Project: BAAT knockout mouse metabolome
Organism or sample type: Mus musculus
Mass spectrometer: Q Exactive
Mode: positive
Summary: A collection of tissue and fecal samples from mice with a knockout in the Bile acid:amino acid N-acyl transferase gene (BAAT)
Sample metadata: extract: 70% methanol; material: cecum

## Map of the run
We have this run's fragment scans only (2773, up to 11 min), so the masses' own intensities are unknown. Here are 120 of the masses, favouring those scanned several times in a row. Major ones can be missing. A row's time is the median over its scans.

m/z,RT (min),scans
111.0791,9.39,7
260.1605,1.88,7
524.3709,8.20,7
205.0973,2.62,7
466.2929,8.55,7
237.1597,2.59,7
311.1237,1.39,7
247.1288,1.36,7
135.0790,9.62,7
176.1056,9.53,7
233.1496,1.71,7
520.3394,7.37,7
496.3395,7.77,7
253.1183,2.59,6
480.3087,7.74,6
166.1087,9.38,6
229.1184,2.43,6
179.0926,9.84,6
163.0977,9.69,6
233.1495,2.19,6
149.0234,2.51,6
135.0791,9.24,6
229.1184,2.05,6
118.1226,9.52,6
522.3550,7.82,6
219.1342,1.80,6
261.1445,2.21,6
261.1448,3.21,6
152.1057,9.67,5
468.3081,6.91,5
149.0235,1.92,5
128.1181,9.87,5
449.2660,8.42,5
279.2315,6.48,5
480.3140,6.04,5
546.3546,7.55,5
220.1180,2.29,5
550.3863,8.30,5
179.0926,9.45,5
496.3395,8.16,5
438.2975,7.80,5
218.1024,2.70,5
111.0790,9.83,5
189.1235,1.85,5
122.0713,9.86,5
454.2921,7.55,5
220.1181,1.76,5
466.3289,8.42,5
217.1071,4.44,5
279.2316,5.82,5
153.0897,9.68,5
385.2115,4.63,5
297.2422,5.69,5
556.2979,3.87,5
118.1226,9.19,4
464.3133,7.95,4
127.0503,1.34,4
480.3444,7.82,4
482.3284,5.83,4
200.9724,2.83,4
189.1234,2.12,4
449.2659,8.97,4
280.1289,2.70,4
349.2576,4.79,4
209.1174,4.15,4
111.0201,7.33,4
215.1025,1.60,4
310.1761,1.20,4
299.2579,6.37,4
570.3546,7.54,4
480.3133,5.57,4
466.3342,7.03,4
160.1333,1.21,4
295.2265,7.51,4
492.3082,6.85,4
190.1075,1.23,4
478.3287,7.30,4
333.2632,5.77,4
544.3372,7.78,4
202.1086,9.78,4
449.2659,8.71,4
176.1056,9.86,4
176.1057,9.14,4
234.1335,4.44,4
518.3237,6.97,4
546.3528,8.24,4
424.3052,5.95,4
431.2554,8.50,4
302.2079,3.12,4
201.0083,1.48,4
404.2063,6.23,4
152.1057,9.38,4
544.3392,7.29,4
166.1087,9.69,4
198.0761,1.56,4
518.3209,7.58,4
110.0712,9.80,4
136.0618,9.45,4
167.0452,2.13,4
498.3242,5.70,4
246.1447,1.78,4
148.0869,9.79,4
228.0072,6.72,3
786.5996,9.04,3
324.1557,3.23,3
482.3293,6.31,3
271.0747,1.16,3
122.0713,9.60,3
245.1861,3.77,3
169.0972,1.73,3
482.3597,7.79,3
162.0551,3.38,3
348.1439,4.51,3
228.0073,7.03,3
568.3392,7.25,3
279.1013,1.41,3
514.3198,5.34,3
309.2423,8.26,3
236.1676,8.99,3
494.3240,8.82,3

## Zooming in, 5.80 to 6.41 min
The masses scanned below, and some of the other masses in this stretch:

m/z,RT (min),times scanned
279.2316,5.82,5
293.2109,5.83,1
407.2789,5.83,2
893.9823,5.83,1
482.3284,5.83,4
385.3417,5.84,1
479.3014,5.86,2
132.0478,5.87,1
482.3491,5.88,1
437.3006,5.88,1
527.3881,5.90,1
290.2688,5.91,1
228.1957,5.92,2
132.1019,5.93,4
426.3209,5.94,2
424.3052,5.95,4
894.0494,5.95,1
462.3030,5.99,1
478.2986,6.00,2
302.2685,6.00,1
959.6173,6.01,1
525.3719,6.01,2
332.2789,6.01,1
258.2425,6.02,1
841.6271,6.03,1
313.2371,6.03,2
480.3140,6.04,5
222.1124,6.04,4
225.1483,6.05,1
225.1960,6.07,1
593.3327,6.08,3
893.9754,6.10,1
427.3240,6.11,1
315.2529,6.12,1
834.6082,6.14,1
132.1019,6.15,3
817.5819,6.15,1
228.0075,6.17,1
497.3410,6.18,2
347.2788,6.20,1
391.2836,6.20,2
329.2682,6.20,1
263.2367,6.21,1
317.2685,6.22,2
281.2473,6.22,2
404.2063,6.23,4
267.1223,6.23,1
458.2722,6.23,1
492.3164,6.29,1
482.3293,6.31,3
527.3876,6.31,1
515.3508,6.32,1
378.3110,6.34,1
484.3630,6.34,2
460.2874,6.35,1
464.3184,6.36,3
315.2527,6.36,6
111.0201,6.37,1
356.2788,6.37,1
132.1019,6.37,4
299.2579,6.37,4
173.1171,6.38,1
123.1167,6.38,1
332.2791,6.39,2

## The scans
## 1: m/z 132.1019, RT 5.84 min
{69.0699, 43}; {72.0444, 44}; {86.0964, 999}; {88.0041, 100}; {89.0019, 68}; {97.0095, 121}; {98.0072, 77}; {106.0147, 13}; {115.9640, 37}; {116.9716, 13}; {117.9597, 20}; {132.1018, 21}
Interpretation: Likely formula C6H13NO2 ([M+H]+, ion C6H14NO2+).
Possible structures for C6H13NO2 [M+H]+ (probability): Leucine, CC(C)CC(N)C(=O)O 13%; Isoleucine, CCC(C)C(N)C(=O)O 6%; Norleucine, CCCCC(N)C(=O)O 4%; something else 77%
Peak formulas, by exact mass: 69.0699 C5H9+ loss of CH5NO2; 72.0444 C3H6NO+ loss of C3H8O; 86.0964 C5H12N+ loss of CH2O2; 132.1018 precursor

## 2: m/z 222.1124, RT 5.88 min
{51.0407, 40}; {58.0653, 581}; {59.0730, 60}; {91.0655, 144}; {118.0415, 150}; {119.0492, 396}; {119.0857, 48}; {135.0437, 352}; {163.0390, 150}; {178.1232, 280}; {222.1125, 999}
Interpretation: Ion formula C12H16NO3+; adduct and structure open.
Peak formulas, by exact mass: 58.0653 C3H8N+ loss of C9H8O3; 118.0415 C8H6O+•; 119.0492 C8H7O+ loss of C4H9NO2; 119.0857 C9H11+ loss of C3H5NO3; 135.0437 C8H7O2+ loss of C4H9NO; 163.0390 C9H7O3+ loss of C3H9N; 178.1232 C11H16NO+ loss of CO2; 222.1125 precursor

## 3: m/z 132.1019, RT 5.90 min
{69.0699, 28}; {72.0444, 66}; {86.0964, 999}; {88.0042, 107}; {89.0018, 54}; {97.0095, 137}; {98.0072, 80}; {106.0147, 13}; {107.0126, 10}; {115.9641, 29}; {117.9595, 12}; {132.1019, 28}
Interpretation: Likely formula C6H13NO2 ([M+H]+, ion C6H14NO2+).
Possible structures for C6H13NO2 [M+H]+ (probability): Leucine, CC(C)CC(N)C(=O)O 13%; Isoleucine, CCC(C)C(N)C(=O)O 6%; Norleucine, CCCCC(N)C(=O)O 4%; something else 77%
Peak formulas, by exact mass: 72.0444 C3H6NO+ loss of C3H8O; 86.0964 C5H12N+ loss of CH2O2; 132.1019 precursor

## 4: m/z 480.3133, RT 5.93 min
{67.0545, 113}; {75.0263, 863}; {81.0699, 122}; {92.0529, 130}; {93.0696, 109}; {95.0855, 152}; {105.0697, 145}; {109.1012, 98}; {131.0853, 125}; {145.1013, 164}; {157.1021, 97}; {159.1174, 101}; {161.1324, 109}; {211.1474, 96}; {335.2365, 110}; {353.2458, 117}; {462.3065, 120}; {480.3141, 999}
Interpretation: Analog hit: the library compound | CSCCNC1CCC2(C)C(C1)CC(O)C1C2CC(O)C2(C)C(C(C)CCC(=O)O)CCC12 | [M+H]+ | delta -2.0157 | -H2. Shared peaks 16, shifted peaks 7. That gives C27H45NO4S ([M+H]+). Treat the relationship as a lead only.
Peak formulas, by exact mass: 67.0545 C5H7+; 75.0263 C3H7S+; 81.0699 C6H9+; 92.0529 C3H10NS+; 93.0696 C7H9+; 95.0855 C7H11+; 105.0697 C8H9+; 109.1012 C8H13+; 131.0853 C10H11+; 145.1013 C11H13+; 157.1021 C12H13+; 159.1174 C12H15+; 161.1324 C12H17+; 211.1474 C16H19+; 335.2365 C24H31O+; 480.3141 precursor

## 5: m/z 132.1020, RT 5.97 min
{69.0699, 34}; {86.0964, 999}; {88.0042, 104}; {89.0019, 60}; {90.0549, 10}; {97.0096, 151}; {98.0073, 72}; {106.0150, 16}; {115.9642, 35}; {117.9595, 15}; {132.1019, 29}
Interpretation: Likely formula C6H13NO2 ([M+H]+, ion C6H14NO2+).
Possible structures for C6H13NO2 [M+H]+ (probability): Leucine, CC(C)CC(N)C(=O)O 13%; Isoleucine, CCC(C)C(N)C(=O)O 6%; Norleucine, CCCCC(N)C(=O)O 4%; something else 77%
Peak formulas, by exact mass: 86.0964 C5H12N+ loss of CH2O2; 132.1019 precursor

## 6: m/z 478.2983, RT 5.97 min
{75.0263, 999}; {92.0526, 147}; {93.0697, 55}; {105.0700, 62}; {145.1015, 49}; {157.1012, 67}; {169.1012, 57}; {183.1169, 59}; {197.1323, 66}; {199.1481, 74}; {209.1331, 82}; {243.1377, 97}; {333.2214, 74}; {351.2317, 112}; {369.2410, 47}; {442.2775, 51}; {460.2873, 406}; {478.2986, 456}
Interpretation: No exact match. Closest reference: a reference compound, CSCCNC1CCC2(C)C(C1)CC(O)C1C2CC(O)C2(C)C(C(C)CCC(=O)O)CCC12 ([M+H]+ 482.3299), shifted by -4.0313 (-H4). 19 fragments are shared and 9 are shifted. Likely C27H43NO4S, observed as [M+H]+. The link is tentative.
Peak formulas, by exact mass: 75.0263 C3H7S+; 92.0526 C3H10NS+; 93.0697 C7H9+; 105.0700 C8H9+; 145.1015 C11H13+; 157.1012 C12H13+; 169.1012 C13H13+; 183.1169 C14H15+; 197.1323 C15H17+; 199.1481 C15H19+; 209.1331 C16H17+; 333.2214 C24H29O+; 351.2317 C24H31O2+; 442.2775 C27H40NO2S+ loss of 2 H2O; 460.2873 C27H42NO3S+ loss of H2O; 478.2986 precursor

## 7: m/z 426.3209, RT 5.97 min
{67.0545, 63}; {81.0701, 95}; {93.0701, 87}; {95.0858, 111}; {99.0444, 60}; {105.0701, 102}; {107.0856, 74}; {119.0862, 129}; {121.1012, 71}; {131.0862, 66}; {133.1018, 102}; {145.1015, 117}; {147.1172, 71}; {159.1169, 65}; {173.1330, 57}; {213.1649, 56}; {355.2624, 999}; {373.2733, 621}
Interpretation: Level 2: cholic acid | C24H40O5 | [M+NH4]+ | CC(CCC(=O)O)C1CCC2C3C(O)CC4CC(O)CCC4(C)C3CC(O)C12C.
Peak formulas, by exact mass: 67.0545 C5H7+; 81.0701 C6H9+; 93.0701 C7H9+; 95.0858 C7H11+; 105.0701 C8H9+; 107.0856 C8H11+; 119.0862 C9H11+; 121.1012 C9H13+; 131.0862 C10H11+; 133.1018 C10H13+; 145.1015 C11H13+; 147.1172 C11H15+; 159.1169 C12H15+; 173.1330 C13H17+; 355.2624 C24H35O2+; 373.2733 C24H37O3+ loss of 2 H2O + NH3

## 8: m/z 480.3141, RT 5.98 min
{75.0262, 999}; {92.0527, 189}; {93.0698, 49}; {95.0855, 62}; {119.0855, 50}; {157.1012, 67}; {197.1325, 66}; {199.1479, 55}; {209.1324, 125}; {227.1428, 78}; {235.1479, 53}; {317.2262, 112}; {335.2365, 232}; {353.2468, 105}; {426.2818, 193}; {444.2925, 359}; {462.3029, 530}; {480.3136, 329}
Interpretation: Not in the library, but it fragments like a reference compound (CSCCNC1CCC2(C)C(C1)CC(O)C1C2CC(O)C2(C)C(C(C)CCC(=O)O)CCC12) offset by -2.0157 = -H2. (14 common, 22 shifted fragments) Ion C27H46NO4S+, neutral C27H45NO4S. Probably two fewer hydrogens (one more ring or double bond); the site is not known. The formula is firmer than the structure.
Peak formulas, by exact mass: 75.0262 C3H7S+; 92.0527 C3H10NS+; 93.0698 C7H9+; 95.0855 C7H11+; 119.0855 C9H11+; 157.1012 C12H13+; 197.1325 C15H17+; 199.1479 C15H19+; 209.1324 C16H17+; 227.1428 C16H19O+; 317.2262 C24H29+; 335.2365 C24H31O+; 353.2468 C24H33O2+; 444.2925 C27H42NO2S+ loss of 2 H2O; 462.3029 C27H44NO3S+ loss of H2O; 480.3136 precursor

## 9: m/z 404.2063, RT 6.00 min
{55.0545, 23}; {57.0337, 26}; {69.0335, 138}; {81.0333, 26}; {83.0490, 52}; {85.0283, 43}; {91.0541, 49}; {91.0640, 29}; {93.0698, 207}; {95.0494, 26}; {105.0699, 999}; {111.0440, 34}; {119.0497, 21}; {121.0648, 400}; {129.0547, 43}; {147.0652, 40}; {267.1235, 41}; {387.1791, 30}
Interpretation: Likely formula C22H26O6 ([M+NH4]+, ion C22H30NO6+).
Possible structures for C22H26O6 [M+NH4]+ (probability): Cc1ccc(C2OC3COC(c4ccc(C)cc4)OC3C(C(O)CO)O2)cc1 47%; Cc1ccc(C2OCC(C(O)C(O)C3COC(c4ccc(C)cc4)O3)O2)cc1 9%; Cc1ccccc1C1OC2COC(c3ccccc3C)OC2C(C(O)CO)O1 4%; Cc1ccc(C2OCC(C3OC(c4ccc(C)cc4)OC3C(O)CO)O2)cc1 3%; something else 37%
Peak formulas, by exact mass: 69.0335 C4H5O+; 83.0490 C5H7O+; 85.0283 C4H5O2+; 91.0541 C7H7+; 93.0698 C7H9+; 105.0699 C8H9+; 121.0648 C8H9O+; 129.0547 C6H9O3+; 267.1235 C14H19O5+ loss of C8H11NO

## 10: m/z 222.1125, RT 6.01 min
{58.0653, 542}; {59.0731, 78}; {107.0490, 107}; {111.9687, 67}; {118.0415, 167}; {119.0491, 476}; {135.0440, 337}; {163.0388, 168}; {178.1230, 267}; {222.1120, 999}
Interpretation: Ion formula C12H16NO3+; adduct and structure open.
Peak formulas, by exact mass: 58.0653 C3H8N+ loss of C9H8O3; 107.0490 C7H7O+ loss of C5H9NO2; 118.0415 C8H6O+•; 119.0491 C8H7O+ loss of C4H9NO2; 135.0440 C8H7O2+ loss of C4H9NO; 163.0388 C9H7O3+ loss of C3H9N; 178.1230 C11H16NO+ loss of CO2; 222.1120 precursor

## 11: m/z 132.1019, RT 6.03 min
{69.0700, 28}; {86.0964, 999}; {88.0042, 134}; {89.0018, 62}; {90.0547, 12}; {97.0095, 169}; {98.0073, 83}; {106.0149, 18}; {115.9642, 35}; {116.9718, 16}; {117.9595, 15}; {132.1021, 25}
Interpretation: Likely formula C6H13NO2 ([M+H]+, ion C6H14NO2+).
Possible structures for C6H13NO2 [M+H]+ (probability): Leucine, CC(C)CC(N)C(=O)O 13%; Isoleucine, CCC(C)C(N)C(=O)O 6%; Norleucine, CCCCC(N)C(=O)O 4%; something else 77%
Peak formulas, by exact mass: 86.0964 C5H12N+ loss of CH2O2; 132.1021 precursor

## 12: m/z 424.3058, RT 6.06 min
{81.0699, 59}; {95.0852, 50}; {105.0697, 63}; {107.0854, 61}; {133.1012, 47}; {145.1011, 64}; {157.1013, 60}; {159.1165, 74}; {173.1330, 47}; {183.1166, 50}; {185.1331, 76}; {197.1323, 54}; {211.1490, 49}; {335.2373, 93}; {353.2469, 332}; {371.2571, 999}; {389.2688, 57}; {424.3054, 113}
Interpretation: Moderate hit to 3-Dehydrocholic acid, CC(CCC(=O)O)C1CCC2C3C(O)CC4CC(=O)CCC4(C)C3CC(O)C12C; C24H38O5 as [M+NH4]+. The formula is firmer than the structure.
Peak formulas, by exact mass: 81.0699 C6H9+; 95.0852 C7H11+; 105.0697 C8H9+; 107.0854 C8H11+; 133.1012 C10H13+; 145.1011 C11H13+; 157.1013 C12H13+; 159.1165 C12H15+; 173.1330 C13H17+; 183.1166 C14H15+; 185.1331 C14H17+; 197.1323 C15H17+; 211.1490 C16H19+; 335.2373 C24H31O+; 353.2469 C24H33O2+; 371.2571 C24H35O3+ loss of 2 H2O + NH3; 424.3054 precursor

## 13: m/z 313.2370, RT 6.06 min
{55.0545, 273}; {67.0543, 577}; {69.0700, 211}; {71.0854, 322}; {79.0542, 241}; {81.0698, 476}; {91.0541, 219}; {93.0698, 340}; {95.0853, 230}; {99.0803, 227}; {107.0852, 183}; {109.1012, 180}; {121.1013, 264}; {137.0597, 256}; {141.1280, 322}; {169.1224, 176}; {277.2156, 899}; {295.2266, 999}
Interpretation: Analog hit: FA 18:2;O3 | [M+H-H2O]+ | delta +2.0157 | +H2. (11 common, 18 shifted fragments) Ion formula C18H33O4+. The scaffold is a hypothesis.
Peak formulas, by exact mass: 55.0545 C4H7+; 67.0543 C5H7+; 69.0700 C5H9+; 71.0854 C5H11+; 79.0542 C6H7+; 81.0698 C6H9+; 91.0541 C7H7+; 93.0698 C7H9+; 95.0853 C7H11+; 99.0803 C6H11O+; 107.0852 C8H11+; 109.1012 C8H13+; 121.1013 C9H13+ loss of C9H20O4; 277.2156 C18H29O2+ loss of 2 H2O; 295.2266 C18H31O3+ loss of H2O

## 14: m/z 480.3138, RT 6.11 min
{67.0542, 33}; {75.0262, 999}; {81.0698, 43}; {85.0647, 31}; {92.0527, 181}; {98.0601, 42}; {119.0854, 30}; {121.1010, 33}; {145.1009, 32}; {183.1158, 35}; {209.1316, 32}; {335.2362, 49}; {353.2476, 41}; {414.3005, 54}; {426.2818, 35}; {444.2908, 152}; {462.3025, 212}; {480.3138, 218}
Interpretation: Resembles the [M+H]+ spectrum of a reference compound (CSCCNC1CCC2(C)C(C1)CC(O)C1C2CC(O)C2(C)C(C(C)CCC(=O)O)CCC12, m/z 482.3299); the precursor differs by -H2. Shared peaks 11, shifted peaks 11. So [M+H]+ of C27H45NO4S. The formula is firmer than the structure.
Peak formulas, by exact mass: 67.0542 C5H7+; 75.0262 C3H7S+; 81.0698 C6H9+; 92.0527 C3H10NS+; 119.0854 C9H11+; 121.1010 C9H13+; 145.1009 C11H13+; 183.1158 C14H15+; 209.1316 C16H17+; 335.2362 C24H31O+; 353.2476 C24H33O2+; 462.3025 C27H44NO3S+ loss of H2O; 480.3138 precursor

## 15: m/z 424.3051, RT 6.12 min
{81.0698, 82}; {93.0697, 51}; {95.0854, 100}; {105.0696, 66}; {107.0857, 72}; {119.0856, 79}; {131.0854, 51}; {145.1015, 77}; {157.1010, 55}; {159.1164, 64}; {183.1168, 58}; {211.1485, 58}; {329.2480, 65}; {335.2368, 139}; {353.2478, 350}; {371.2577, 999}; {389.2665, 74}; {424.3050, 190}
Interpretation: Level 3: C24H38O5 | [M+NH4]+ | 3-Dehydrocholic acid or isomer | CC(CCC(=O)O)C1CCC2C3C(O)CC4CC(=O)CCC4(C)C3CC(O)C12C.
Peak formulas, by exact mass: 81.0698 C6H9+; 93.0697 C7H9+; 95.0854 C7H11+; 105.0696 C8H9+; 107.0857 C8H11+; 119.0856 C9H11+; 131.0854 C10H11+; 145.1015 C11H13+; 157.1010 C12H13+; 159.1164 C12H15+; 183.1168 C14H15+; 211.1485 C16H19+; 335.2368 C24H31O+; 353.2478 C24H33O2+; 371.2577 C24H35O3+ loss of 2 H2O + NH3; 424.3050 precursor

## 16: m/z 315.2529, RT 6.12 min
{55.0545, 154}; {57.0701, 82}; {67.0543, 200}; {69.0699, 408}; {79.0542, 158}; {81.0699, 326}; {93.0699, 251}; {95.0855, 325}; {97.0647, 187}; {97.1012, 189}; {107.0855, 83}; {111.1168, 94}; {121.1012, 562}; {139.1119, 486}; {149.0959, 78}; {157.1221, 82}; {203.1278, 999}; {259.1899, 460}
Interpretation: Dibutyl sebacate, C18H34O4, [M+H]+, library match (level 2). SMILES C(CCCCCC(=O)OCCCC)CCC(=O)OCCCC.
Peak formulas, by exact mass: 55.0545 C4H7+; 57.0701 C4H9+ (piece *CCCC); 67.0543 C5H7+; 69.0699 C5H9+; 79.0542 C6H7+; 81.0699 C6H9+; 93.0699 C7H9+; 95.0855 C7H11+; 97.0647 C6H9O+; 97.1012 C7H13+; 107.0855 C8H11+; 111.1168 C8H15+; 121.1012 C9H13+; 139.1119 C9H15O+ loss of C9H20O3; 149.0959 C10H13O+; 157.1221 C9H17O2+ (piece *CCCCC(=O)OCCCC); 203.1278 C10H19O4+ loss of C8H16; 259.1899 C14H27O4+ (piece *OC(=O)CCCCCCCCC(=O)OCCCC)

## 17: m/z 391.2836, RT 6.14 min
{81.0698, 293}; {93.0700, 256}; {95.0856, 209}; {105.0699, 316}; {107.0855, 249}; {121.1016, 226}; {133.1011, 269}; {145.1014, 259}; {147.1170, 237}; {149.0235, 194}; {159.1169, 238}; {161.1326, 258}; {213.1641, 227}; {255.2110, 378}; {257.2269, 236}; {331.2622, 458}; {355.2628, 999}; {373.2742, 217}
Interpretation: Ion formula C24H39O4+; adduct and structure open.
Peak formulas, by exact mass: 81.0698 C6H9+; 93.0700 C7H9+; 95.0856 C7H11+; 105.0699 C8H9+; 107.0855 C8H11+; 121.1016 C9H13+; 133.1011 C10H13+; 145.1014 C11H13+; 147.1170 C11H15+; 149.0235 C8H5O3+; 159.1169 C12H15+; 161.1326 C12H17+; 213.1641 C16H21+ loss of C8H18O4; 255.2110 C19H27+ loss of C5H12O4; 257.2269 C19H29+ loss of C5H10O4; 331.2622 C22H35O2+ loss of C2H4O2; 355.2628 C24H35O2+ loss of 2 H2O; 373.2742 C24H37O3+ loss of H2O

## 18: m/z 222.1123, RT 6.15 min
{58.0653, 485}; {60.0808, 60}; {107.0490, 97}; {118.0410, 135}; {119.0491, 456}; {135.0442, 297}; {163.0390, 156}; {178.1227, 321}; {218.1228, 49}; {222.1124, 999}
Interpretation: Ion formula C12H16NO3+; adduct and structure open.
Peak formulas, by exact mass: 58.0653 C3H8N+ loss of C9H8O3; 60.0808 C3H10N+ loss of C9H6O3; 107.0490 C7H7O+ loss of C5H9NO2; 118.0410 C8H6O+•; 119.0491 C8H7O+ loss of C4H9NO2; 135.0442 C8H7O2+ loss of C4H9NO; 163.0390 C9H7O3+ loss of C3H9N; 178.1227 C11H16NO+ loss of CO2; 222.1124 precursor

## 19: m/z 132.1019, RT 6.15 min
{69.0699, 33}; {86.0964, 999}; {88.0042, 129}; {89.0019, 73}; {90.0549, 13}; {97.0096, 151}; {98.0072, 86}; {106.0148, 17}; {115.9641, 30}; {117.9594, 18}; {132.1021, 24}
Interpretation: Likely formula C6H13NO2 ([M+H]+, ion C6H14NO2+).
Possible structures for C6H13NO2 [M+H]+ (probability): Leucine, CC(C)CC(N)C(=O)O 13%; Isoleucine, CCC(C)C(N)C(=O)O 6%; Norleucine, CCCCC(N)C(=O)O 4%; something else 77%
Peak formulas, by exact mass: 86.0964 C5H12N+ loss of CH2O2; 132.1021 precursor

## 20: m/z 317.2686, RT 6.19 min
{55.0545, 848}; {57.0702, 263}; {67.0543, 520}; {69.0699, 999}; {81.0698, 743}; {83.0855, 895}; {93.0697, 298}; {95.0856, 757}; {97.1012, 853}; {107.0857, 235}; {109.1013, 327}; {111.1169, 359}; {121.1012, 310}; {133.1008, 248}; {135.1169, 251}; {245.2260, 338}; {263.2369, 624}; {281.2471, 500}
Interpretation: Likely formula C18H36O4 ([M+H]+, ion C18H37O4+).
Peak formulas, by exact mass: 55.0545 C4H7+; 57.0702 C4H9+; 67.0543 C5H7+; 69.0699 C5H9+; 81.0698 C6H9+; 83.0855 C6H11+; 93.0697 C7H9+; 95.0856 C7H11+; 97.1012 C7H13+; 107.0857 C8H11+; 109.1013 C8H13+; 111.1169 C8H15+; 121.1012 C9H13+; 133.1008 C10H13+; 135.1169 C10H15+; 245.2260 C18H29+; 263.2369 C18H31O+ loss of 3 H2O; 281.2471 C18H33O2+ loss of 2 H2O

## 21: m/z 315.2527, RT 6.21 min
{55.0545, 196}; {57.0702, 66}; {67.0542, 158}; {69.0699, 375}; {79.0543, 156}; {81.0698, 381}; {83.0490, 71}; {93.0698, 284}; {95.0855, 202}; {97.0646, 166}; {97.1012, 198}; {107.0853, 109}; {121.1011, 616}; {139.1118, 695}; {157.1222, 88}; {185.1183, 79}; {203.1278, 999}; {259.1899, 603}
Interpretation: Dibutyl sebacate, C18H34O4, [M+H]+, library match (level 2). SMILES CCCCOC(=O)CCCCCCCCC(=O)OCCCC.
Peak formulas, by exact mass: 55.0545 C4H7+; 57.0702 C4H9+ (piece *CCCC); 67.0542 C5H7+; 69.0699 C5H9+; 79.0543 C6H7+; 81.0698 C6H9+; 83.0490 C5H7O+; 93.0698 C7H9+; 95.0855 C7H11+; 97.0646 C6H9O+; 97.1012 C7H13+; 107.0853 C8H11+; 121.1011 C9H13+; 139.1118 C9H15O+ loss of C9H20O3; 157.1222 C9H17O2+ (piece *CCCCC(=O)OCCCC); 203.1278 C10H19O4+ loss of C8H16; 259.1899 C14H27O4+ (piece *OC(=O)CCCCCCCCC(=O)OCCCC)

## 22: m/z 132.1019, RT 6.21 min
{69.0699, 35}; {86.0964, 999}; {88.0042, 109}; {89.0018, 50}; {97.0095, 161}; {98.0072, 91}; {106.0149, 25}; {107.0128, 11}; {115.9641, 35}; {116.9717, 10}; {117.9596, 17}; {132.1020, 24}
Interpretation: Likely formula C6H13NO2 ([M+H]+, ion C6H14NO2+).
Possible structures for C6H13NO2 [M+H]+ (probability): Leucine, CC(C)CC(N)C(=O)O 13%; Isoleucine, CCC(C)C(N)C(=O)O 6%; Norleucine, CCCCC(N)C(=O)O 4%; something else 77%
Peak formulas, by exact mass: 86.0964 C5H12N+ loss of CH2O2; 132.1020 precursor

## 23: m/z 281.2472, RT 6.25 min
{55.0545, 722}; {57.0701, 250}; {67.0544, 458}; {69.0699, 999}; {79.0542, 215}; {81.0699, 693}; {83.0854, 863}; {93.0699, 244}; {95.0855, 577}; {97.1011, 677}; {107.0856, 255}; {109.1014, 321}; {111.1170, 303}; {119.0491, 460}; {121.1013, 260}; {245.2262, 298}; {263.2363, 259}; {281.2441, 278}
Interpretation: Elutes with scan 20, and together they fit one molecule, C18H36O4, as [M+H]+ there and [M+H-2H2O]+ here. That would make the ion C18H33O2+.
Peak formulas, by exact mass: 55.0545 C4H7+; 57.0701 C4H9+; 67.0544 C5H7+; 69.0699 C5H9+; 79.0542 C6H7+; 81.0699 C6H9+; 83.0854 C6H11+ loss of C12H22O2; 93.0699 C7H9+ loss of C11H24O2; 95.0855 C7H11+ loss of C11H22O2; 97.1011 C7H13+ loss of C11H20O2; 107.0856 C8H11+ loss of C10H22O2; 109.1014 C8H13+ loss of C10H20O2; 111.1170 C8H15+ loss of C10H18O2; 121.1013 C9H13+ loss of C9H20O2; 245.2262 C18H29+ loss of 2 H2O; 263.2363 C18H31O+ loss of H2O; 281.2441 precursor

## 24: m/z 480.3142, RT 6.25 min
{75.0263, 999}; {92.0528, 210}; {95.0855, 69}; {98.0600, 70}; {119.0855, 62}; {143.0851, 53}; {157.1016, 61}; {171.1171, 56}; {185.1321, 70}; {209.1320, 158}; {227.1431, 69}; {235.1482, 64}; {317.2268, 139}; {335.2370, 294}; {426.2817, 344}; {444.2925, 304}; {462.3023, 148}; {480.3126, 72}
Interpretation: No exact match. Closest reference: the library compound, CSCCNC1CCC2(C)C(C1)CC(O)C1C2CC(O)C2(C)C(C(C)CCC(=O)O)CCC12 ([M+H]+ 482.3299), shifted by -2.0157 (-H2). (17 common, 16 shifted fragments) Formula C27H45NO4S, [M+H]+. Treat the relationship as a lead only.
Peak formulas, by exact mass: 75.0263 C3H7S+; 92.0528 C3H10NS+; 95.0855 C7H11+; 119.0855 C9H11+; 143.0851 C11H11+; 157.1016 C12H13+; 171.1171 C13H15+; 185.1321 C14H17+; 209.1320 C16H17+; 227.1431 C16H19O+; 317.2268 C24H29+; 335.2370 C24H31O+; 444.2925 C27H42NO2S+ loss of 2 H2O; 462.3023 C27H44NO3S+ loss of H2O; 480.3126 precursor

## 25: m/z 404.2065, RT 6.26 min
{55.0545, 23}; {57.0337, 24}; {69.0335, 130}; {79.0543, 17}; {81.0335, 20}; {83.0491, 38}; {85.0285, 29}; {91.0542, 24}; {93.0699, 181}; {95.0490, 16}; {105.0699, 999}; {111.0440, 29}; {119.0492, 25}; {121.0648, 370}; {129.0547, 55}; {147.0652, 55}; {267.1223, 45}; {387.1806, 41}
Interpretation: Likely formula C22H26O6 ([M+NH4]+, ion C22H30NO6+).
Possible structures for C22H26O6 [M+NH4]+ (probability): Cc1ccc(C2OC3COC(c4ccc(C)cc4)OC3C(C(O)CO)O2)cc1 47%; Cc1ccc(C2OCC(C(O)C(O)C3COC(c4ccc(C)cc4)O3)O2)cc1 9%; Cc1ccccc1C1OC2COC(c3ccccc3C)OC2C(C(O)CO)O1 4%; Cc1ccc(C2OCC(C3OC(c4ccc(C)cc4)OC3C(O)CO)O2)cc1 3%; something else 37%
Peak formulas, by exact mass: 69.0335 C4H5O+; 93.0699 C7H9+; 105.0699 C8H9+; 121.0648 C8H9O+; 129.0547 C6H9O3+; 147.0652 C6H11O4+; 267.1223 C14H19O5+ loss of C8H11NO; 387.1806 C22H27O6+ loss of NH3

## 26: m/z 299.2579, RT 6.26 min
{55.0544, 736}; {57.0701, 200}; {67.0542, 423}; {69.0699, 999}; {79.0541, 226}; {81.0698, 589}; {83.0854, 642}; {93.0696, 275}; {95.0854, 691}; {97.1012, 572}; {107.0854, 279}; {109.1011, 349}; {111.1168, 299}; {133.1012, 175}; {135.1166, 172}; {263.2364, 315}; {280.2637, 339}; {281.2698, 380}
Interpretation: Ion formula C18H35O3+; adduct and structure open.
Peak formulas, by exact mass: 55.0544 C4H7+; 57.0701 C4H9+; 67.0542 C5H7+; 69.0699 C5H9+; 79.0541 C6H7+; 81.0698 C6H9+; 83.0854 C6H11+; 93.0696 C7H9+; 95.0854 C7H11+; 97.1012 C7H13+; 107.0854 C8H11+; 109.1011 C8H13+ loss of C10H22O3; 111.1168 C8H15+ loss of C10H20O3; 133.1012 C10H13+; 135.1166 C10H15+; 263.2364 C18H31O+ loss of 2 H2O

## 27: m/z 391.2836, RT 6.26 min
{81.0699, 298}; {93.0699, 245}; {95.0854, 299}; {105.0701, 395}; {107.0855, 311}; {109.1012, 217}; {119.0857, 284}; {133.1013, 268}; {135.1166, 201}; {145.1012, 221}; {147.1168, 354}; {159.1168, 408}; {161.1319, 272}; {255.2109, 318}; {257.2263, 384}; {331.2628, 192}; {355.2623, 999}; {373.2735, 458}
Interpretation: Ion formula C24H39O4+; adduct and structure open.
Peak formulas, by exact mass: 81.0699 C6H9+; 93.0699 C7H9+; 95.0854 C7H11+; 105.0701 C8H9+; 107.0855 C8H11+; 109.1012 C8H13+; 119.0857 C9H11+; 133.1013 C10H13+; 135.1166 C10H15+; 145.1012 C11H13+; 147.1168 C11H15+; 159.1168 C12H15+; 161.1319 C12H17+; 255.2109 C19H27+ loss of C5H12O4; 257.2263 C19H29+ loss of C5H10O4; 331.2628 C22H35O2+ loss of C2H4O2; 355.2623 C24H35O2+ loss of 2 H2O; 373.2735 C24H37O3+ loss of H2O

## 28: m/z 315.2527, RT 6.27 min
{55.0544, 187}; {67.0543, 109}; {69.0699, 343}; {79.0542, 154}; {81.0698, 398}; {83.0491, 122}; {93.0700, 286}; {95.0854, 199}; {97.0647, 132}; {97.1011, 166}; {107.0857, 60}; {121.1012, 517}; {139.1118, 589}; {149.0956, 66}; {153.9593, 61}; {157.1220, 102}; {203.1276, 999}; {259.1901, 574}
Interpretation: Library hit: Dibutyl sebacate; C18H34O4; [M+H]+; CCCCOC(=O)CCCCCCCCC(=O)OCCCC.
Peak formulas, by exact mass: 55.0544 C4H7+; 67.0543 C5H7+; 69.0699 C5H9+; 79.0542 C6H7+; 81.0698 C6H9+; 83.0491 C5H7O+; 93.0700 C7H9+; 95.0854 C7H11+; 97.0647 C6H9O+; 97.1011 C7H13+; 107.0857 C8H11+; 121.1012 C9H13+; 139.1118 C9H15O+ loss of C9H20O3; 149.0956 C10H13O+; 157.1220 C9H17O2+ (piece *CCCCC(=O)OCCCC); 203.1276 C10H19O4+ loss of C8H16; 259.1901 C14H27O4+ (piece *OC(=O)CCCCCCCCC(=O)OCCCC)

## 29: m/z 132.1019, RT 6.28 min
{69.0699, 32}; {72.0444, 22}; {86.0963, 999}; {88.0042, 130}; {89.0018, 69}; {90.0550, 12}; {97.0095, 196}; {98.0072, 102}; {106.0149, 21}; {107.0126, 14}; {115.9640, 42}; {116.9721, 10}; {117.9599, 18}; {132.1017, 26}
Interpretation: Likely formula C6H13NO2 ([M+H]+, ion C6H14NO2+).
Possible structures for C6H13NO2 [M+H]+ (probability): Leucine, CC(C)CC(N)C(=O)O 13%; Isoleucine, CCC(C)C(N)C(=O)O 6%; Norleucine, CCCCC(N)C(=O)O 4%; something else 77%
Peak formulas, by exact mass: 86.0963 C5H12N+ loss of CH2O2; 132.1017 precursor

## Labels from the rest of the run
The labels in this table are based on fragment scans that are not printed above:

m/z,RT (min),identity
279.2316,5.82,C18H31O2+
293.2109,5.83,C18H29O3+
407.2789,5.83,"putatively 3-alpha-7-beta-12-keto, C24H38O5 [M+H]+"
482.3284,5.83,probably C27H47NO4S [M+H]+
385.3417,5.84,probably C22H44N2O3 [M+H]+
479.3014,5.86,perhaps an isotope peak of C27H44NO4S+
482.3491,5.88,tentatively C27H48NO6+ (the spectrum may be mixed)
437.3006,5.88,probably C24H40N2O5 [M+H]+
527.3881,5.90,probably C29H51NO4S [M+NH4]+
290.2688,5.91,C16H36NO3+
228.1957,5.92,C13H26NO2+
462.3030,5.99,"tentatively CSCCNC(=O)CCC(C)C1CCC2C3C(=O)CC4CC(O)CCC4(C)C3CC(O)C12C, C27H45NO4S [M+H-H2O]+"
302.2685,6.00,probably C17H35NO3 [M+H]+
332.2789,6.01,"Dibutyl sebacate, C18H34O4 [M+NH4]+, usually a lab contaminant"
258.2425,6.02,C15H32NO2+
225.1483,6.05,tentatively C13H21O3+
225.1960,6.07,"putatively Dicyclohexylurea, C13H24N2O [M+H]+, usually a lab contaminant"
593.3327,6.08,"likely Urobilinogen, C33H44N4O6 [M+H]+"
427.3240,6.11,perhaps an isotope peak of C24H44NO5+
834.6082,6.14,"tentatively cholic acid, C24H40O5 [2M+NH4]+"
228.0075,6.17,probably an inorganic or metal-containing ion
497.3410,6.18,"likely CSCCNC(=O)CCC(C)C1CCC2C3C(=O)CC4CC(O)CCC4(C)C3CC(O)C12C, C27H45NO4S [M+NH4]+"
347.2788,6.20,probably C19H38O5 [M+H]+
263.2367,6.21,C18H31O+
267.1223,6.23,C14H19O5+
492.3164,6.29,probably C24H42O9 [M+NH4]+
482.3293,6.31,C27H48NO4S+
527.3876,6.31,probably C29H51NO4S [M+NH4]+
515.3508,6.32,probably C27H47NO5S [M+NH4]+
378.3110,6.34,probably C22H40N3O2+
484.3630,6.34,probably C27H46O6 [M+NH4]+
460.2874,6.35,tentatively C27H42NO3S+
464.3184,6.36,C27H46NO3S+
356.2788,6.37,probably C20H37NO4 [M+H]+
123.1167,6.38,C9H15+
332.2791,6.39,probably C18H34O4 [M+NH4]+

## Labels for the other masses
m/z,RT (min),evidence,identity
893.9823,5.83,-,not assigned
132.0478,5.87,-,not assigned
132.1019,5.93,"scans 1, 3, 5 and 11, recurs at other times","probably C6H13NO2 [M+H]+ (perhaps background, or a peak's tail)"
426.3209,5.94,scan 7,"putatively cholic acid, C24H40O5 [M+NH4]+"
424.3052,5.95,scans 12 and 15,"tentatively 3-Dehydrocholic acid or an isomer, C24H38O5 [M+NH4]+"
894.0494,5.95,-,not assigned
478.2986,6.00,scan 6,probably C27H43NO4S [M+H]+
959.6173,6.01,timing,probably [2M+H]+ of the molecule that gives 462.3030 (C27H45NO4S)
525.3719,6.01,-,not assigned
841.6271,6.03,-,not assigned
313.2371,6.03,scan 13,C18H33O4+
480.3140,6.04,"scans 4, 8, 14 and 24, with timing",probably [M+H]+ of the molecule that gives 462.3030 (C27H45NO4S)
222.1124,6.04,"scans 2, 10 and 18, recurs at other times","C12H16NO3+ (perhaps background, or a peak's tail)"
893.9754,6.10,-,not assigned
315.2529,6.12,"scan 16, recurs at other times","putatively Dibutyl sebacate, C18H34O4 [M+H]+, usually a lab contaminant (perhaps background, or a peak's tail)"
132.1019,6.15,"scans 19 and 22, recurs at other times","probably C6H13NO2 [M+H]+ (perhaps background, or a peak's tail)"
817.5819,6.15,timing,probably [2M+H]+ of the molecule that gives 834.6082 (tentatively cholic acid)
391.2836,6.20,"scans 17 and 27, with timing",probably [M+H-H2O]+ of the molecule that gives 834.6082 (tentatively cholic acid)
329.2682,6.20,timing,probably [M+H-H2O]+ of the molecule that gives 347.2788 (C19H38O5)
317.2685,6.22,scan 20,probably C18H36O4 [M+H]+
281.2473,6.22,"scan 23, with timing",probably [M+H-2H2O]+ of the molecule that gives 317.2685 (C18H36O4)
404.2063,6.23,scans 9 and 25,probably C22H26O6 [M+NH4]+
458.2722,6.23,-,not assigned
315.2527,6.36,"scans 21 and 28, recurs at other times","putatively Dibutyl sebacate, C18H34O4 [M+H]+, usually a lab contaminant (perhaps background, or a peak's tail)"
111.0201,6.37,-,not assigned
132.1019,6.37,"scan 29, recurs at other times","probably C6H13NO2 [M+H]+ (perhaps background, or a peak's tail)"
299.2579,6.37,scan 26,C18H35O3+
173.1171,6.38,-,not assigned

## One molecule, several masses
- At 5.99 min, 3 masses probably come from one molecule, tentatively CSCCNC(=O)CCC(C)C1CCC2C3C(=O)CC4CC(O)CCC4(C)C3CC(O)C12C (C27H45NO4S): 462.3030 [M+H-H2O]+, 480.3140 [M+H]+ and 959.6173 [2M+H]+.
- At 6.14 min, 3 masses probably come from one molecule, tentatively cholic acid (C24H40O5): 834.6082 [2M+NH4]+, 391.2836 [M+H-H2O]+ and 817.5819 [2M+H]+.
- At 6.20 min, 2 masses probably come from one molecule, C19H38O5: 347.2788 [M+H]+ and 329.2682 [M+H-H2O]+.
- At 6.22 min, 2 masses probably come from one molecule, C18H36O4: 317.2685 [M+H]+ and 281.2473 [M+H-2H2O]+.